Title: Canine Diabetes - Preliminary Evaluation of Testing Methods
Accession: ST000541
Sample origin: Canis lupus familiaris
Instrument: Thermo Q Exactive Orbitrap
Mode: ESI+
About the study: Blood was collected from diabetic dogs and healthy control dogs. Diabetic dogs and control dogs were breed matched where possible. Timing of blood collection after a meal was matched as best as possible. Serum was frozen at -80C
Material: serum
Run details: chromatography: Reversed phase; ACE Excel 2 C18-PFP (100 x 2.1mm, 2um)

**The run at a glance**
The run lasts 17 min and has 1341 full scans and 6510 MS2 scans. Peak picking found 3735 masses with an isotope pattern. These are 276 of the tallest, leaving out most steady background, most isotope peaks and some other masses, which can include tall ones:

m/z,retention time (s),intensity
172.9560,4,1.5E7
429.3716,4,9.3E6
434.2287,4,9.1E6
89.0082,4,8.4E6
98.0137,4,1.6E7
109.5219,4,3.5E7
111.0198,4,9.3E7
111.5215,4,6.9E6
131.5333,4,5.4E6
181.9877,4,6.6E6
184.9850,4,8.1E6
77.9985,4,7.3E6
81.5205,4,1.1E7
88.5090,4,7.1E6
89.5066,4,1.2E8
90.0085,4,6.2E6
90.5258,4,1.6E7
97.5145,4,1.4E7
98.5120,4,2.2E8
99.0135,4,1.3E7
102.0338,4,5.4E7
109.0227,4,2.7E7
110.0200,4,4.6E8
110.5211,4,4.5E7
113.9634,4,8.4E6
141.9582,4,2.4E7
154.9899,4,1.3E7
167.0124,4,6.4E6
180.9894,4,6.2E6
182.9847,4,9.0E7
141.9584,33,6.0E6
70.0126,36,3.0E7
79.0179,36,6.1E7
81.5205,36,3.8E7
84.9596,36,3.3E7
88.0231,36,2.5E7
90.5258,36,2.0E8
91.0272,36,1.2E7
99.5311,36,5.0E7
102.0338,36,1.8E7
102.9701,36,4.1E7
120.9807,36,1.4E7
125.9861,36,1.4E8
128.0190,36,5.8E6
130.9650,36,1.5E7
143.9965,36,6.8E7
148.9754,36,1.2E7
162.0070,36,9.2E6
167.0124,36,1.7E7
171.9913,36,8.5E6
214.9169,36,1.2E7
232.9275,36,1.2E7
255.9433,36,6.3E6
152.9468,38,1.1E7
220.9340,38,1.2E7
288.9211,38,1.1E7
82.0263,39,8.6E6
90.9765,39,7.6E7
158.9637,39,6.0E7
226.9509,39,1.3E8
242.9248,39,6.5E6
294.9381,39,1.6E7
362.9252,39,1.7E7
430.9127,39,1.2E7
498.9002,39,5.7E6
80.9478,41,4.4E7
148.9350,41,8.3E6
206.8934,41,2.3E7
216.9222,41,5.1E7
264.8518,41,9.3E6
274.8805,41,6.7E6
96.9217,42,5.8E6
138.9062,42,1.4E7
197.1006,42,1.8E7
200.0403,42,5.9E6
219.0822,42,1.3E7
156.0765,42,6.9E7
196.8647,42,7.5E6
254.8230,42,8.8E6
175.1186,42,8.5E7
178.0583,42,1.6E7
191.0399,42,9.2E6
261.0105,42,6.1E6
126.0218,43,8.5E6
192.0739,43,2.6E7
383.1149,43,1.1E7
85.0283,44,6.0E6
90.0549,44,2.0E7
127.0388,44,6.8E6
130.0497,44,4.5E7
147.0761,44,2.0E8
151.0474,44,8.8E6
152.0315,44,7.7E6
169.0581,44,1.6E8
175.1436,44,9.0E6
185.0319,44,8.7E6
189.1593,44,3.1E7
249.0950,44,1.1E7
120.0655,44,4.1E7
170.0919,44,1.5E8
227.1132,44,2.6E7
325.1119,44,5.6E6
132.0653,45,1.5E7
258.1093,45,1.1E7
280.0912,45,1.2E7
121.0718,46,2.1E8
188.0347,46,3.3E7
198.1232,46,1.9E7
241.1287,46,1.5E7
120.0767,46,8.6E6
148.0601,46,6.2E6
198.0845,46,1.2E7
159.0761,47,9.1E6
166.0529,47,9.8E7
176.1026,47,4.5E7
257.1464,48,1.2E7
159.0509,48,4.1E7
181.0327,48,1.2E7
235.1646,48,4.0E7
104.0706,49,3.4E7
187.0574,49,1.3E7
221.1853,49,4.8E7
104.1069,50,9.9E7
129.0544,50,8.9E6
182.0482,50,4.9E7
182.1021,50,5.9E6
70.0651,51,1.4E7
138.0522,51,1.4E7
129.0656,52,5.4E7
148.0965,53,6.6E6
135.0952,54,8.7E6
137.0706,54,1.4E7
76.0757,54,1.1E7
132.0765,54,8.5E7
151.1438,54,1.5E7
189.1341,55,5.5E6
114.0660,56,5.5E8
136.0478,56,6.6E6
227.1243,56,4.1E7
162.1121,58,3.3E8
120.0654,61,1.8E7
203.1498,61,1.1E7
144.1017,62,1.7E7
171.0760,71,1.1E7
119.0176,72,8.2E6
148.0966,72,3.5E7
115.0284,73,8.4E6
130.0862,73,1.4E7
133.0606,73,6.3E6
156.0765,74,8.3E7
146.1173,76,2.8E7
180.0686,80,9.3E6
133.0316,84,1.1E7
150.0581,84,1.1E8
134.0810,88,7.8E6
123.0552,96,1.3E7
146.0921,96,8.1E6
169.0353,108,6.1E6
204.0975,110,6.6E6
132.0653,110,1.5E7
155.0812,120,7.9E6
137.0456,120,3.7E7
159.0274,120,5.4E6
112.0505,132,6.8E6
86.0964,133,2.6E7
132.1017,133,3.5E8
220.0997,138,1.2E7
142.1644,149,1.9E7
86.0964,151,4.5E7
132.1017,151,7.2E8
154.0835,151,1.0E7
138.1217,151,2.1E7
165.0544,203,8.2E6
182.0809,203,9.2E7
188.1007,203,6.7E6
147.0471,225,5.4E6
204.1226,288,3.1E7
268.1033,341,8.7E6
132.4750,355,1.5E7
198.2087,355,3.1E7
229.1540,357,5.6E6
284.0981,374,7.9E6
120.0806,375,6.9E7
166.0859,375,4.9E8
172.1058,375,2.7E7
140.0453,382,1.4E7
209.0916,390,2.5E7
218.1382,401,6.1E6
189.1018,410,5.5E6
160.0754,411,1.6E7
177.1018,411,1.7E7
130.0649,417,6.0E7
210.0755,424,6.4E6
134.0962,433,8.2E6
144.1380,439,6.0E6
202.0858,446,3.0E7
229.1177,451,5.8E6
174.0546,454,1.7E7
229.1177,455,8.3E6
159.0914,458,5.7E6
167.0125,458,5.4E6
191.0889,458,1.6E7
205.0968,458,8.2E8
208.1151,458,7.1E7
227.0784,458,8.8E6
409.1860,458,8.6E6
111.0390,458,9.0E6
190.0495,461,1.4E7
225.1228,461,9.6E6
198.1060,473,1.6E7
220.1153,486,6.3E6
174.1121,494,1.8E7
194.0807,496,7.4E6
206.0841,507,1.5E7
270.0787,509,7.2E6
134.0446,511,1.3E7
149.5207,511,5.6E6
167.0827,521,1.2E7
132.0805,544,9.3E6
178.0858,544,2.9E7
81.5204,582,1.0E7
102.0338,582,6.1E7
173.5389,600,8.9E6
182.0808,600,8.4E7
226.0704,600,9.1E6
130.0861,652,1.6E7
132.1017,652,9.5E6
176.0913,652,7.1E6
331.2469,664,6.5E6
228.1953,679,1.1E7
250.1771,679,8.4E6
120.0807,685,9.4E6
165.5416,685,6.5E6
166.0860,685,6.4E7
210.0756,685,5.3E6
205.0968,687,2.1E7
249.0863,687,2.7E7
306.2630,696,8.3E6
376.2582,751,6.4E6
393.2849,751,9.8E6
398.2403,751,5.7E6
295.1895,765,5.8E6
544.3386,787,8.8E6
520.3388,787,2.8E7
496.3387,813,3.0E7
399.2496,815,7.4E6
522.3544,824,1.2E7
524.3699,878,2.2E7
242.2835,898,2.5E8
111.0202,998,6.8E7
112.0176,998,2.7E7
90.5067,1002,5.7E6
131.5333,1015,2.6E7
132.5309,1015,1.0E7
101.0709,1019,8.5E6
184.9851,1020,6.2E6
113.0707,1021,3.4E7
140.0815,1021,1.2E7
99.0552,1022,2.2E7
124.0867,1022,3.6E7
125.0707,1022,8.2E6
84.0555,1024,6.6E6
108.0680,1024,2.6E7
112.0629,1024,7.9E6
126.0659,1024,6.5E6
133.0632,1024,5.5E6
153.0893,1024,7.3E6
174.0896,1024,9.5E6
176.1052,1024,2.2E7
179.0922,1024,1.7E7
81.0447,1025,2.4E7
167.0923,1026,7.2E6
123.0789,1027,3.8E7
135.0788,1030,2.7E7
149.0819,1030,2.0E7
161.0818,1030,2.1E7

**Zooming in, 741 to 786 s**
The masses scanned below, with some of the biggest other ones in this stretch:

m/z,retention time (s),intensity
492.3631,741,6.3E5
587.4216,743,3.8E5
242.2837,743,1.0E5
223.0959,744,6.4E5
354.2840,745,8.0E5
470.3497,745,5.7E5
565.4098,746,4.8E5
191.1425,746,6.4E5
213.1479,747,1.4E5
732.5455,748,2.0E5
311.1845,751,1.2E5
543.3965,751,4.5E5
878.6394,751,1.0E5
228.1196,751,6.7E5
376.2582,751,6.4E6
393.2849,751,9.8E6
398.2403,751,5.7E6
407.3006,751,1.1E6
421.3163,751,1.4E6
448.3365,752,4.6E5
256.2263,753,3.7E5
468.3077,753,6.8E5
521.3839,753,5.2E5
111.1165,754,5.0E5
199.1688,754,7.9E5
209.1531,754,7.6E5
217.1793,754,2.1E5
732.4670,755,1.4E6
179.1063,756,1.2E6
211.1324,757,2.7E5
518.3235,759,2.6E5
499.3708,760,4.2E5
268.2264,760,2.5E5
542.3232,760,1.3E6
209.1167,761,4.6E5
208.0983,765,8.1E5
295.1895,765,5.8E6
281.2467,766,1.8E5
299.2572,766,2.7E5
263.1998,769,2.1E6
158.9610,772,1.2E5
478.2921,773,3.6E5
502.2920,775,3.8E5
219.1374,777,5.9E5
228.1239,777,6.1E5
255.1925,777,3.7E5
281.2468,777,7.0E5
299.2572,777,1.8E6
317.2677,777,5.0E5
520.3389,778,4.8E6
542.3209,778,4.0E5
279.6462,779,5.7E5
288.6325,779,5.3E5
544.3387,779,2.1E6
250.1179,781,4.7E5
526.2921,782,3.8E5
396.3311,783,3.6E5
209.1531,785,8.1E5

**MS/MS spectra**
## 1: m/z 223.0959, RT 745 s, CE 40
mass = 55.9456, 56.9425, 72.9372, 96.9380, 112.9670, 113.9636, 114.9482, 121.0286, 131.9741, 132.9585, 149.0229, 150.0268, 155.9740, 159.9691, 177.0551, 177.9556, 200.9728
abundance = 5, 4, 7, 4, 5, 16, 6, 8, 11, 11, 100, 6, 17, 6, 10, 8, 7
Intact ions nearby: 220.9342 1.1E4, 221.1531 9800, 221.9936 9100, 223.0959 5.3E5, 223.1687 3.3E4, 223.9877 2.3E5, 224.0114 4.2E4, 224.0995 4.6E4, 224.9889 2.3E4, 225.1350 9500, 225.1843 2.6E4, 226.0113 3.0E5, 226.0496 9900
[M+H]+ of C12H14O4: Diethyl phthalate, CCOC(=O)c1ccccc1C(=O)OCC. Likely class: Benzene and substituted derivatives.
Fragment ions: 121.0286: C7H5O2+; 149.0229: C8H5O3+ (loss of C4H10O); 177.0551: C10H9O3+ (loss of C2H6O)
Ranked candidates for C12H14O4 [M+H]+: Diethyl phthalate, CCOC(=O)c1ccccc1C(=O)OCC (0.91); not listed (0.09)

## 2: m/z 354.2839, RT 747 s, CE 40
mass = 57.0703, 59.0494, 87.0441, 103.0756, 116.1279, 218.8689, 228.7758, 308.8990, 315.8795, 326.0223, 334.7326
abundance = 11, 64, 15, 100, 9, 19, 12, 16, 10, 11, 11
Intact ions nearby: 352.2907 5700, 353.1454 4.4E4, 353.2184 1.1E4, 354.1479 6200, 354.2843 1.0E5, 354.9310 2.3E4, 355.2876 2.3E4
Ion C17H40NO6+, likely [M+NH4]+ of C17H36O6; structure open. Likely class: Organooxygen compounds.
Fragment ions: 57.0703: C4H9+; 59.0494: C3H7O+; 87.0441: C4H7O2+; 103.0756: C5H11O2+
Ranked candidates for C17H36O6 [M+NH4]+: CCCCOCCOCCOCOCCOCCOCCCC (0.42); not listed (0.58)

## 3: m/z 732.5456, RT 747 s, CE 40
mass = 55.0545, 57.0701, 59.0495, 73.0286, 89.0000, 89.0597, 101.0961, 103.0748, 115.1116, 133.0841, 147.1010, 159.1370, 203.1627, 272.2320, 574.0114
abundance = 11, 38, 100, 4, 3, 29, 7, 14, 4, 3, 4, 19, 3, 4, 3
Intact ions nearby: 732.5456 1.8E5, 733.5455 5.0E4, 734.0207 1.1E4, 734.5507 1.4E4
Ion C36H78NO13+, likely [M+NH4]+ of C36H74O13; structure open.
Fragment ions: 55.0545: C4H7+; 57.0701: C4H9+; 59.0495: C3H7O+; 89.0597: C4H9O2+; 101.0961: C6H13O+; 103.0748: C5H11O2+; 115.1116: C7H15O+; 159.1370: C9H19O2+

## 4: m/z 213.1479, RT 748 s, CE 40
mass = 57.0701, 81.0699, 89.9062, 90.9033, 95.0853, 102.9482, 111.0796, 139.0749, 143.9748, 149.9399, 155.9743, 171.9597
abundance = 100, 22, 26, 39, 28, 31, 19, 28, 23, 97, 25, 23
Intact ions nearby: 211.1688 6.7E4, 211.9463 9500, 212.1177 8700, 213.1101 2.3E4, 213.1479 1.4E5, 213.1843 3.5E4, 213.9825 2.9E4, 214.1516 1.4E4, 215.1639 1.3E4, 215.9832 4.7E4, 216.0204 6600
Ion C12H21O3+, likely [M+H]+ of C12H20O3; structure open. Some main peaks are unassigned, so the spectrum may be mixed.

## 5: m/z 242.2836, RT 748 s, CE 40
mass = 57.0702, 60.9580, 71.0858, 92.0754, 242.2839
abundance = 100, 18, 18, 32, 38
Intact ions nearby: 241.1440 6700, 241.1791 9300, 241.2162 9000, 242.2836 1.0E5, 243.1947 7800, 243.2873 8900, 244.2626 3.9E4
The ion is C16H36N+. Likely class: Organonitrogen compounds.
Fragment ions: 57.0702: C4H9+; 71.0858: C5H11+; 242.2839: precursor

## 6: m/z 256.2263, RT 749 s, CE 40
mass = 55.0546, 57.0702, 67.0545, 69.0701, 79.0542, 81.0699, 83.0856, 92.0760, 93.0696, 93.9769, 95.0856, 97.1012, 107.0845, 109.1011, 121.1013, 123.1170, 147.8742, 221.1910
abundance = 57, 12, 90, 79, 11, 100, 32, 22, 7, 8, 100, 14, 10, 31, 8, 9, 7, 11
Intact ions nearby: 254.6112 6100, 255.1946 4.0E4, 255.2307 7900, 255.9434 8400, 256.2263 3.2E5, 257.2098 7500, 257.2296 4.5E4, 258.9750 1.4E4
Ion C15H30NO2+, likely [M+NH4]+ of C15H26O2; structure open.
Fragment ions: 55.0546: C4H7+; 57.0702: C4H9+; 67.0545: C5H7+; 69.0701: C5H9+; 79.0542: C6H7+; 81.0699: C6H9+; 83.0856: C6H11+; 93.0696: C7H9+; 95.0856: C7H11+; 97.1012: C7H13+; 107.0845: C8H11+; 109.1011: C8H13+; 121.1013: C9H13+; 123.1170: C9H15+

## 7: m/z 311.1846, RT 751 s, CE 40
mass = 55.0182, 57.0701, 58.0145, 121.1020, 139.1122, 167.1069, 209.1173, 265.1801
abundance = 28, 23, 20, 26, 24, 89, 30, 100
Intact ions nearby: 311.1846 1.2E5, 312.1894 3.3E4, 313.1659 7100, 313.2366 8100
Best ion formula, uncertain: C17H27O5+.
Fragment ions: 55.0182: C3H3O+; 57.0701: C4H9+; 121.1020: C9H13+; 139.1122: C9H15O+; 167.1069: C10H15O2+; 209.1173: C12H17O3+; 265.1801: C16H25O3+ (loss of CH2O2)

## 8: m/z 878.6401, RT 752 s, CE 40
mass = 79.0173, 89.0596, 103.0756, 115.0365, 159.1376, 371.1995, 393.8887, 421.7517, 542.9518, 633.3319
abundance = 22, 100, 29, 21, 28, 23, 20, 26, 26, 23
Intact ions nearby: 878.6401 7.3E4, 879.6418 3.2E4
Unknown.

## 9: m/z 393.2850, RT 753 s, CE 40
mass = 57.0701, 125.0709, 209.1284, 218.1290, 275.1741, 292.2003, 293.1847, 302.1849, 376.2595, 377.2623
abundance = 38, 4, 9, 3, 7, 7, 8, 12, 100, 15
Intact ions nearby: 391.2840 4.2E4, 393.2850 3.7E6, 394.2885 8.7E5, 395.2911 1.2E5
Tentatively CC(C)(C)C(=O)Nc1cc(NC(=O)C(C)(C)C)cc(NC(=O)C(C)(C)C)c1 (C21H33N3O3, [M+NH4]+).
Fragment ions: 57.0701: C4H9+; 209.1284: C11H17N2O2+; 376.2595: C21H34N3O3+ (loss of NH3)
Ranked candidates for C21H33N3O3 [M+NH4]+: CC(C)(C)C(=O)Nc1cc(NC(=O)C(C)(C)C)cc(NC(=O)C(C)(C)C)c1 (0.65); N-[3,5-bis(2-methylbutanoylamino)phenyl]-2-methylbutanamide, CCC(C)C(=O)Nc1cc(NC(=O)C(C)CC)cc(NC(=O)C(C)CC)c1 (0.05); not listed (0.30)

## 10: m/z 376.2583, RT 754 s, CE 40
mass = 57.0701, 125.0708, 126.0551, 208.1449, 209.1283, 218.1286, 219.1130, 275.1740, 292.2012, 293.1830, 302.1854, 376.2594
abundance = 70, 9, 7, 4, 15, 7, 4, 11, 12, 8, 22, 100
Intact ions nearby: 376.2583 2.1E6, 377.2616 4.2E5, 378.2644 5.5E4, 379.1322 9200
Appears at about the same time as scan 9, and together they fit one molecule, C21H33N3O3, as [M+NH4]+ there and [M+H]+ here. That would make the ion C21H34N3O3+.
Fragment ions: 57.0701: C4H9+; 125.0708: C6H9N2O+; 126.0551: C6H8NO2+; 208.1449: C11H18N3O+; 209.1283: C11H17N2O2+; 218.1286: C12H16N3O+; 219.1130: C12H15N2O2+; 292.2012: C16H26N3O2+ (loss of C5H8O); 302.1854: C17H24N3O2+ (loss of C4H10O); 376.2594: precursor

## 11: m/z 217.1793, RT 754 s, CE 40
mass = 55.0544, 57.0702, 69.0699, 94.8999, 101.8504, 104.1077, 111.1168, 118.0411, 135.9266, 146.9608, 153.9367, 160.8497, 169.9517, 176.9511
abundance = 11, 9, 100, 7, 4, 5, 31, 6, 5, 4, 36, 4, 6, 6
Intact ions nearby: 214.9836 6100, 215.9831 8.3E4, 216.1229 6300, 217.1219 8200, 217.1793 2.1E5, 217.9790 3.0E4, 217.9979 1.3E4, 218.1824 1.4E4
The ion is C12H25O3+.
Fragment ions: 55.0544: C4H7+; 57.0702: C4H9+; 69.0699: C5H9+; 111.1168: C8H15+

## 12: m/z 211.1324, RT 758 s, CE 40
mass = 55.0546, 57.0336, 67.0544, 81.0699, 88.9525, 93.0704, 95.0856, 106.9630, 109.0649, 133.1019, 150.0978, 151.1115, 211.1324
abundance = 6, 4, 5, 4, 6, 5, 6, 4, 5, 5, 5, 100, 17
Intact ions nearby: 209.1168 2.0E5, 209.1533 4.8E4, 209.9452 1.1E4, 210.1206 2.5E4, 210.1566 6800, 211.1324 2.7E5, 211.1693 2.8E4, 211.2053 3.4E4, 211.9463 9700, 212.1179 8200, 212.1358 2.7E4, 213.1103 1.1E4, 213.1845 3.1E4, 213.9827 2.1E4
The ion is C12H19O3+.
Fragment ions: 55.0546: C4H7+; 57.0336: C3H5O+; 67.0544: C5H7+; 81.0699: C6H9+; 93.0704: C7H9+; 95.0856: C7H11+; 109.0649: C7H9O+; 133.1019: C10H13+ (loss of C2H6O3); 151.1115: C10H15O+ (loss of C2H4O2); 211.1324: precursor

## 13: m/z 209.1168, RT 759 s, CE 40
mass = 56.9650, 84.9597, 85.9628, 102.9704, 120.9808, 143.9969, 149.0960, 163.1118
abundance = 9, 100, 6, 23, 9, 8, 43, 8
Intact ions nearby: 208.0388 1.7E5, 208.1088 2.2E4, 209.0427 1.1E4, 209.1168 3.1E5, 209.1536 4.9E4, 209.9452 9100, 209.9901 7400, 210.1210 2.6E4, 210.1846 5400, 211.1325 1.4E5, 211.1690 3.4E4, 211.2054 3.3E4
Best ion formula, uncertain: C12H17O3+. This spectrum alone may not be enough to confirm it. Some main peaks are unassigned, so the spectrum may be mixed.

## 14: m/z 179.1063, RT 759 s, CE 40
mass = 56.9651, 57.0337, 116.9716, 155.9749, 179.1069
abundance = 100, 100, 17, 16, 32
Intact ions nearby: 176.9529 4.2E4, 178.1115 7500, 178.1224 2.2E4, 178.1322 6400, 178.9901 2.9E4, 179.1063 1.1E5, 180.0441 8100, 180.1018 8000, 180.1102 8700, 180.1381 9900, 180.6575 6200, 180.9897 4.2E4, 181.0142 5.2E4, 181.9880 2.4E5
Best ion formula, uncertain: C11H15O2+. Some main peaks are unassigned, so the spectrum may be mixed.

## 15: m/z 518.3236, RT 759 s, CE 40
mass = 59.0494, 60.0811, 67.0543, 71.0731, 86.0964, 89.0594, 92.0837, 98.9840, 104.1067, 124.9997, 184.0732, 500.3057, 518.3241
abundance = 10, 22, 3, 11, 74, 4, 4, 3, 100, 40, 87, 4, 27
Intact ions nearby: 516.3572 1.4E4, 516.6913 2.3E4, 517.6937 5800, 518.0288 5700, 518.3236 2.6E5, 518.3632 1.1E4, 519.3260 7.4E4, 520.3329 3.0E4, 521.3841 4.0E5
Lipid: LPC 18:3 (C26H48NO7P, [M+H]+).
Fragment ions: 59.0494: C3H7O+; 60.0811: C3H10N+; 86.0964: C5H12N+; 104.1067: C5H14NO+; 124.9997: C2H6O4P+; 184.0732: C5H15NO4P+; 518.3241: precursor

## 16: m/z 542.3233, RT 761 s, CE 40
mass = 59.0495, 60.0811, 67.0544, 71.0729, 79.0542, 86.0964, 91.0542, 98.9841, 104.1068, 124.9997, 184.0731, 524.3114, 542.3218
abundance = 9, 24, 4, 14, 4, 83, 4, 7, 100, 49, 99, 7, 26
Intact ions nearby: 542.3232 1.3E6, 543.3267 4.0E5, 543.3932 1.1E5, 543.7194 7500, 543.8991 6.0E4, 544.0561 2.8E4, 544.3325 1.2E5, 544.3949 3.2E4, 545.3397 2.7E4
Fragments are those of a lysophosphatidylcholine. Mass fits LPC 20:5, C28H48NO7P, as [M+H]+.
Fragment ions: 59.0495: C3H7O+; 60.0811: C3H10N+; 79.0542: C6H7+; 86.0964: C5H12N+; 91.0542: C7H7+; 98.9841: H4O4P+; 104.1068: C5H14NO+; 124.9997: C2H6O4P+; 184.0731: C5H15NO4P+; 524.3114: C28H47NO6P+ (loss of H2O); 542.3218: precursor

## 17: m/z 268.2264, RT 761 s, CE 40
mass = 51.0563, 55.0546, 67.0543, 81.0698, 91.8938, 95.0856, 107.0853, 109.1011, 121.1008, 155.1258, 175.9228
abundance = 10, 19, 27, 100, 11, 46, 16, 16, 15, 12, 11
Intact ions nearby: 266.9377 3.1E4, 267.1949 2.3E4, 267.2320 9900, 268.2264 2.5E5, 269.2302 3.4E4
The ion is C16H30NO2+.
Fragment ions: 55.0546: C4H7+; 67.0543: C5H7+; 81.0698: C6H9+; 95.0856: C7H11+; 107.0853: C8H11+; 109.1011: C8H13+; 121.1008: C9H13+

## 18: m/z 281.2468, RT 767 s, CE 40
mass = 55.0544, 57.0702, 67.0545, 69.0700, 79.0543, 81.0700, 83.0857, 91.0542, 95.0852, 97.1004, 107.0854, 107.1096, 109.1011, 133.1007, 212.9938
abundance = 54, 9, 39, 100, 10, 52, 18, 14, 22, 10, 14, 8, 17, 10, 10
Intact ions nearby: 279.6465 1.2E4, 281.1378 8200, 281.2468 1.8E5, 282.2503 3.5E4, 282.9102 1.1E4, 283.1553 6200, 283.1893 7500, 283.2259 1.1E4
Level 3: C18H32O2 | [M+H]+ | FA 18:2 or isomer.
Fragment ions: 55.0544: C4H7+; 57.0702: C4H9+; 67.0545: C5H7+; 69.0700: C5H9+; 79.0543: C6H7+; 81.0700: C6H9+; 83.0857: C6H11+; 91.0542: C7H7+; 95.0852: C7H11+; 97.1004: C7H13+; 107.0854: C8H11+; 109.1011: C8H13+; 133.1007: C10H13+

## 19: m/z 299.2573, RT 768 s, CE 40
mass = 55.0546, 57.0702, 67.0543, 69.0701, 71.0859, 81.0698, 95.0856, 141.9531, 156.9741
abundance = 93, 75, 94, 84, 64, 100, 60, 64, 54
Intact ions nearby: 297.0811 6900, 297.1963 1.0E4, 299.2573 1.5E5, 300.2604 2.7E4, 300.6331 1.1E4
The ion is C18H35O3+. Likely class: Fatty Acyls.
Fragment ions: 55.0546: C4H7+; 57.0702: C4H9+; 67.0543: C5H7+; 69.0701: C5H9+; 71.0859: C5H11+; 81.0698: C6H9+; 95.0856: C7H11+

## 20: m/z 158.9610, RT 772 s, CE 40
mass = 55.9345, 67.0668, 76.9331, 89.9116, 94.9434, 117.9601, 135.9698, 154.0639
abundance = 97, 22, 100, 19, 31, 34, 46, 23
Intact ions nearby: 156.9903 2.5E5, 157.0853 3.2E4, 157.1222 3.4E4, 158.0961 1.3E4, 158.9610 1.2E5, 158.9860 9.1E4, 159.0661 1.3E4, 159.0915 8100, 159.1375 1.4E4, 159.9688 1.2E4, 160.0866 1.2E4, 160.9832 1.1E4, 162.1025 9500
Likely inorganic or metal-containing ion. The spectrum may be mixed.

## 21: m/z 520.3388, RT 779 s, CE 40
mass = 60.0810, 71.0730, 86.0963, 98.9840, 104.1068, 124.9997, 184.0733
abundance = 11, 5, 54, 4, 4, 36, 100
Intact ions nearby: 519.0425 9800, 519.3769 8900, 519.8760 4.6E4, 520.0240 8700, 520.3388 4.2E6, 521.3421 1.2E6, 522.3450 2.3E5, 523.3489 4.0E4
Fragments are those of a lysophosphatidylcholine. Mass fits LPC 18:2, C26H50NO7P, as [M+H]+.
Fragment ions: 60.0810: C3H10N+; 86.0963: C5H12N+; 98.9840: H4O4P+; 104.1068: C5H14NO+; 124.9997: C2H6O4P+; 184.0733: C5H15NO4P+

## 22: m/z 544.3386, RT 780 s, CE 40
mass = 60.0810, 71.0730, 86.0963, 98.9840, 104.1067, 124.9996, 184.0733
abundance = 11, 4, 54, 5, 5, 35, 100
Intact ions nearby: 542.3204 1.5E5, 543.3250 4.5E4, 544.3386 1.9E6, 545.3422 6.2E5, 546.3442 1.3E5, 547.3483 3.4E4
Fragments are those of a lysophosphatidylcholine. Mass fits LPC 20:4, C28H50NO7P, as [M+H]+.
Fragment ions: 60.0810: C3H10N+; 86.0963: C5H12N+; 98.9840: H4O4P+; 104.1067: C5H14NO+; 124.9996: C2H6O4P+; 184.0733: C5H15NO4P+

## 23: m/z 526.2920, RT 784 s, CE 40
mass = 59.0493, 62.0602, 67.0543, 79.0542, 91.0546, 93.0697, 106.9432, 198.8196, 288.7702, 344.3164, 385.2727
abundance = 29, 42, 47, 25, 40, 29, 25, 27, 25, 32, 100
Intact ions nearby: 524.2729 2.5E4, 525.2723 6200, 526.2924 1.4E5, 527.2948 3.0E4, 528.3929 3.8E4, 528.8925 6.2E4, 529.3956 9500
Fragments are those of a lysophosphatidylethanolamine. Mass fits LPE 22:6, C27H44NO7P, as [M+H]+.
Fragment ions: 59.0493: C3H7O+; 62.0602: C2H8NO+; 67.0543: C5H7+; 79.0542: C6H7+; 91.0546: C7H7+; 93.0697: C7H9+; 385.2727: C25H37O3+

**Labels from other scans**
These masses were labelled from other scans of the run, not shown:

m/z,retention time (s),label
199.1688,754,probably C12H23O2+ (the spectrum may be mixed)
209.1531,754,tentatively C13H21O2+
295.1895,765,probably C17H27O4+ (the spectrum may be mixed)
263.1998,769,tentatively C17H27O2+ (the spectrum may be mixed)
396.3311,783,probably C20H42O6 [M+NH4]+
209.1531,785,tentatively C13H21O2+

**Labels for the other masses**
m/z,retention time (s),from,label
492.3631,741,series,"probably an ethoxylated polymer, one of a series 44.026 Da apart in neutral mass"
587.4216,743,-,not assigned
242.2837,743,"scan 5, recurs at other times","C16H36N+ (perhaps background, or a peak's tail)"
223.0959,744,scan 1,"Diethyl phthalate, C12H14O4 [M+H]+, usually a lab contaminant"
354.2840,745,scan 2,probably C17H36O6 [M+NH4]+
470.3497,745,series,"probably an ethoxylated polymer, one of a series 44.026 Da apart in neutral mass"
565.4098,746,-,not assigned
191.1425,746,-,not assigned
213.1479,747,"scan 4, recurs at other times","probably C12H20O3 [M+H]+ (the spectrum may be mixed) (perhaps background, or a peak's tail)"
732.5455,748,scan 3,probably C36H74O13 [M+NH4]+
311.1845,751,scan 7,tentatively C17H27O5+
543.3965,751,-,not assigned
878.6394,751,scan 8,not assigned
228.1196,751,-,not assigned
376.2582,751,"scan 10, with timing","probably [M+H]+ of the molecule that gives 393.2849 (C21H33N3O3), usually a lab contaminant"
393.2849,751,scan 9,"tentatively CC(C)(C)C(=O)Nc1cc(NC(=O)C(C)(C)C)cc(NC(=O)C(C)(C)C)c1, C21H33N3O3 [M+NH4]+, usually a lab contaminant"
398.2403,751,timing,"probably [M+Na]+ of the molecule that gives 393.2849 (C21H33N3O3), usually a lab contaminant"
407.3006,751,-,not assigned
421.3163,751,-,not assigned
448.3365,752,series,"probably an ethoxylated polymer, one of a series 44.026 Da apart in neutral mass"
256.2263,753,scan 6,probably C15H26O2 [M+NH4]+
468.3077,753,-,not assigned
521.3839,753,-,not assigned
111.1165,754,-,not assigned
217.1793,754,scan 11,C12H25O3+
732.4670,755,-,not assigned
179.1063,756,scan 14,tentatively C11H15O2+ (the spectrum may be mixed)
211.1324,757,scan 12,C12H19O3+
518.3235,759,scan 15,"LPC 18:3, C26H48NO7P [M+H]+"
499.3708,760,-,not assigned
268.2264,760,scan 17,C16H30NO2+
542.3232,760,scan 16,"LPC 20:5, C28H48NO7P [M+H]+"
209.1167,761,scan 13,tentatively C12H17O3+ (the spectrum may be mixed)
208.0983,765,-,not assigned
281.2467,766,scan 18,"tentatively FA 18:2 or an isomer, C18H32O2 [M+H]+"
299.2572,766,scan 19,C18H35O3+
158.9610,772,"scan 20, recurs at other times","probably an inorganic or metal-containing ion (perhaps background, or a peak's tail)"
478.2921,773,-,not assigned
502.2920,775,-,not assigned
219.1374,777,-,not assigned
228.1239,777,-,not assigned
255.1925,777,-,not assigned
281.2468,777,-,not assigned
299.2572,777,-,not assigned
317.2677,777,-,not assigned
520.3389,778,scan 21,"LPC 18:2, C26H50NO7P [M+H]+"
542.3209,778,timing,probably [M+Na]+ of the molecule that gives 520.3389 (LPC 18:2)
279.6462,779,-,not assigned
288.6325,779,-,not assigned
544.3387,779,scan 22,"LPC 20:4, C28H50NO7P [M+H]+"
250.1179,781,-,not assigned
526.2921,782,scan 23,"LPE 22:6, C27H44NO7P [M+H]+"

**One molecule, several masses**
- At 751 s, 3 masses probably come from one molecule, tentatively CC(C)(C)C(=O)Nc1cc(NC(=O)C(C)(C)C)cc(NC(=O)C(C)(C)C)c1 (C21H33N3O3), usually a lab contaminant: 393.2849 [M+NH4]+, 376.2582 [M+H]+ and 398.2403 [M+Na]+.
- At 778 s, 2 masses probably come from one molecule, LPC 18:2 (C26H50NO7P): 520.3389 [M+H]+ and 542.3209 [M+Na]+.